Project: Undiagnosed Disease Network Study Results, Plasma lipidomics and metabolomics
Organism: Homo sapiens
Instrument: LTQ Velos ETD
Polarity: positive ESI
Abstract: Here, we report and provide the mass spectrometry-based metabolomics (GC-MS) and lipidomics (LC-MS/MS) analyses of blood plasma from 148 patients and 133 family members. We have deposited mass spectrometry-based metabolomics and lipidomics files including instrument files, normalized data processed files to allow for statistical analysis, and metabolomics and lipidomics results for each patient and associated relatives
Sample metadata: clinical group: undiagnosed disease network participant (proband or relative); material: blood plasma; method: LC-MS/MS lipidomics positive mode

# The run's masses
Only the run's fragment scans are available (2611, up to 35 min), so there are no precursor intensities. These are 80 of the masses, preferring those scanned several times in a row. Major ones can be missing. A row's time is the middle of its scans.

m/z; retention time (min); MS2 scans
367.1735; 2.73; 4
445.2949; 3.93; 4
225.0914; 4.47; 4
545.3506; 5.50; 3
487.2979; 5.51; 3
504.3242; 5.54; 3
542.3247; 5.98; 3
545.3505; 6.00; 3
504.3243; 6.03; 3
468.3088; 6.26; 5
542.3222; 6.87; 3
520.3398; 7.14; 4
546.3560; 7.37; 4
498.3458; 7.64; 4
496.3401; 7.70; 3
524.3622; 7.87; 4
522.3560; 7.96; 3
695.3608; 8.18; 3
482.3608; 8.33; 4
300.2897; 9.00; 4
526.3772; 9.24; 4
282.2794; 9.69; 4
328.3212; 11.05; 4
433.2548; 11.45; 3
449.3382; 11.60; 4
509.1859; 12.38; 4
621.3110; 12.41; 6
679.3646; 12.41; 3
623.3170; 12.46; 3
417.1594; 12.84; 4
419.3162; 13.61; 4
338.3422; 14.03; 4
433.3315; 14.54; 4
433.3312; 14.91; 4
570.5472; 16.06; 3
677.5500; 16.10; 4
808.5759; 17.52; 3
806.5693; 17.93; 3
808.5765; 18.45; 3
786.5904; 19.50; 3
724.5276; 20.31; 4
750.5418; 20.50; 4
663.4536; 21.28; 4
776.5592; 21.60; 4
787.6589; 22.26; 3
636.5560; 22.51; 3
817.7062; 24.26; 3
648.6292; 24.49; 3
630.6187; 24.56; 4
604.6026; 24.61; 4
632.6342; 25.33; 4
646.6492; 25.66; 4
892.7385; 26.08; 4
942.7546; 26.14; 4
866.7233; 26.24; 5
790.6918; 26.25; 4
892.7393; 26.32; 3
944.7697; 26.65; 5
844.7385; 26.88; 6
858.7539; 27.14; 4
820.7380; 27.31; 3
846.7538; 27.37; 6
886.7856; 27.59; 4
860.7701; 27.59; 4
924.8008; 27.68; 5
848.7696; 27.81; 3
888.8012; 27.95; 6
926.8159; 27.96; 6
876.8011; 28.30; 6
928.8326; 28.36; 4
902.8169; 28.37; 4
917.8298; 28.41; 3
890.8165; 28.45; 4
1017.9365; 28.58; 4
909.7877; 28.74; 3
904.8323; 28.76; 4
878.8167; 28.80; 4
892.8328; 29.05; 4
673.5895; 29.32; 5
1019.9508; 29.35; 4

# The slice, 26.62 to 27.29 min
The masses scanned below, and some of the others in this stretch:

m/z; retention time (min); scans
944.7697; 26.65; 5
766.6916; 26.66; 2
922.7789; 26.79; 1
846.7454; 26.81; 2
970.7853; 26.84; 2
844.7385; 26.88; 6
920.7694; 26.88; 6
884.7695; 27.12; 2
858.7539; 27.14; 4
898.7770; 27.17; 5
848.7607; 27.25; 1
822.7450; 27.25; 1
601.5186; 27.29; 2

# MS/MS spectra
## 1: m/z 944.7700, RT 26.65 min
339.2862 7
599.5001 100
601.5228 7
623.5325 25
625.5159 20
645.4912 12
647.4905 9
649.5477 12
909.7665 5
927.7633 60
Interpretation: Ion formula probably C61H102NO6+. This scan alone may not settle the call.

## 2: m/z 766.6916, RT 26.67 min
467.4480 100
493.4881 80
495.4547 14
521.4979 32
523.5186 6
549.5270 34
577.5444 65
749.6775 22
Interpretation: Ion formula probably C47H92NO6+. (p = 0.82).
Peaks: 467.4480 C30H59O3+; 549.5270 C36H69O3+

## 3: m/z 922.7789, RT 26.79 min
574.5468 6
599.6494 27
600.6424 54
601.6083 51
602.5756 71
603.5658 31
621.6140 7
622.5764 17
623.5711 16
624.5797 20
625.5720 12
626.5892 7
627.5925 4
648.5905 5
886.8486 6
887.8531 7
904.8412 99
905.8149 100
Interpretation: Ion formula C59H102NO6+; adduct and structure open. The selected precursor is its M+2 isotope peak.

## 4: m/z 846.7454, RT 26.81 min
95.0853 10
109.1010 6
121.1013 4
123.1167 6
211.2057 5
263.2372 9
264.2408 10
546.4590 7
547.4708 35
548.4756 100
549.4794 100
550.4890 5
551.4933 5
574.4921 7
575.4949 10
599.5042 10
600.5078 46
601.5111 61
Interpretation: Ion formula C53H98NO6+; adduct and structure open. The selected precursor is its M+2 isotope peak.

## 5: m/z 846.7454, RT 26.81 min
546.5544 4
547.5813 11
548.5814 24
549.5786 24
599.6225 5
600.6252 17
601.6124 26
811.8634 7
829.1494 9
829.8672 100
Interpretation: Ion formula probably C53H98NO6+. The selected precursor is its M+2 isotope peak.

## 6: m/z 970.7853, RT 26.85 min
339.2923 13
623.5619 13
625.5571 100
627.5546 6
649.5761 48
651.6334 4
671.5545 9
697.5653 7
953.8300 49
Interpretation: Ion formula probably C63H104NO6+. (p = 0.50).
Peaks: 339.2923 C24H37N+•; 623.5619 C39H75O5+; 625.5571 C42H73O3+; 627.5546 C38H75O6+; 649.5761 C41H77O5+

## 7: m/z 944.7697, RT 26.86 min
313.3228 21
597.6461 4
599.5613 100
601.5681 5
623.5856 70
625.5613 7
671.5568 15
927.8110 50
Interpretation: Ion formula probably C61H102NO6+. (p = 0.85).
Peaks: 599.5613 C37H75O5+

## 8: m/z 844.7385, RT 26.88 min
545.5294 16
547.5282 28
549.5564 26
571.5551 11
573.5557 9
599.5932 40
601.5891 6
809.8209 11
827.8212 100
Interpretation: Ion formula C53H98NO6+; adduct and structure open. This scan alone may not settle the call.

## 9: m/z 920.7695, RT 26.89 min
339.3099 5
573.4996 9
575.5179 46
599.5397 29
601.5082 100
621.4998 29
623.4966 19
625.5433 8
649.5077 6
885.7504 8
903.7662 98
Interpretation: Ion formula probably C59H102NO6+. (p = 0.89).
Peaks: 575.5179 C41H67O+; 599.5397 C40H71O3+; 601.5082 C38H67NO4+•; 903.7662 C59H101NO5+•

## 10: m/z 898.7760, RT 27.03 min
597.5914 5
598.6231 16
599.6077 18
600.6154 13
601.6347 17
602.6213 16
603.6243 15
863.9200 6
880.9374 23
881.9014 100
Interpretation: Ion formula C57H102NO6+; adduct and structure open. The selected precursor is its M+2 isotope peak.

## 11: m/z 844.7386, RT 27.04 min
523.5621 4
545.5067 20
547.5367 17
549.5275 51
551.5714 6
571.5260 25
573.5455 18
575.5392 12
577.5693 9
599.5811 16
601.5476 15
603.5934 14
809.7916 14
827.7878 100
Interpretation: Ion formula C53H98NO6+; adduct and structure open. This scan alone may not settle the call.

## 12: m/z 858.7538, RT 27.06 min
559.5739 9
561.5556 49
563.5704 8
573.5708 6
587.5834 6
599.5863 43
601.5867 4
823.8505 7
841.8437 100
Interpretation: Ion formula probably C54H100NO6+. This scan alone may not settle the call. Much of the strong signal is not assigned to this ion.

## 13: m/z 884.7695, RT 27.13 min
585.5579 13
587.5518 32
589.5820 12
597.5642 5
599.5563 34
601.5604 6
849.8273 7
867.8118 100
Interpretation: Ion formula probably C56H102NO6+. This scan alone may not settle the call. Much of the strong signal is not assigned to this ion.

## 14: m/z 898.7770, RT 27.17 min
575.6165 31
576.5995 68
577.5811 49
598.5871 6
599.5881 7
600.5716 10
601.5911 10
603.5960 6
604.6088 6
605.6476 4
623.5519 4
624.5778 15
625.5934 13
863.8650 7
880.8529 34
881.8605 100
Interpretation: Ion formula probably C57H102NO6+. The selected precursor is its M+2 isotope peak.

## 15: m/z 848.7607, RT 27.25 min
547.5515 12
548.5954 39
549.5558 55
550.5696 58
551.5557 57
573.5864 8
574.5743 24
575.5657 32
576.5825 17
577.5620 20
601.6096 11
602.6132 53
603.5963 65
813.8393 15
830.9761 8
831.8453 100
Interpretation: Ion formula probably C53H100NO6+. The selected precursor is its M+2 isotope peak.

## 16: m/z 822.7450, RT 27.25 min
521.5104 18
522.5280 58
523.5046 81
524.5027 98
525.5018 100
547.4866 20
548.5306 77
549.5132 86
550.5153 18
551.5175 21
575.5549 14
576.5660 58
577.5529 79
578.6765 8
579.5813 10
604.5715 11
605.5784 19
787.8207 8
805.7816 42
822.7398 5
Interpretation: Ion formula probably C51H98NO6+. The selected precursor is its M+2 isotope peak.

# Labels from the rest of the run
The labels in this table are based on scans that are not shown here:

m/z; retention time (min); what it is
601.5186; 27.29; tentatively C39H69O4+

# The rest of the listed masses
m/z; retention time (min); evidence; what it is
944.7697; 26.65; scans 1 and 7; tentatively C61H102NO6+
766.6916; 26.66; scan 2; tentatively C47H92NO6+
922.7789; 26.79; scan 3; perhaps an isotope peak of C59H102NO6+
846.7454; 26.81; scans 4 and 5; perhaps an isotope peak of C53H98NO6+
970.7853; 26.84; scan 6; tentatively C63H104NO6+
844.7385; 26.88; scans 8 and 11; probably C53H98NO6+
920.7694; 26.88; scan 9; tentatively C59H102NO6+
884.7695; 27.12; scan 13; tentatively C56H102NO6+ (the spectrum may be mixed)
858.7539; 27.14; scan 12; tentatively C54H100NO6+ (the spectrum may be mixed)
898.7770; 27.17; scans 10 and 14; perhaps an isotope peak of C57H102NO6+
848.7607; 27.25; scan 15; perhaps an isotope peak of C53H100NO6+
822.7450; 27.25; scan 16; perhaps an isotope peak of C51H98NO6+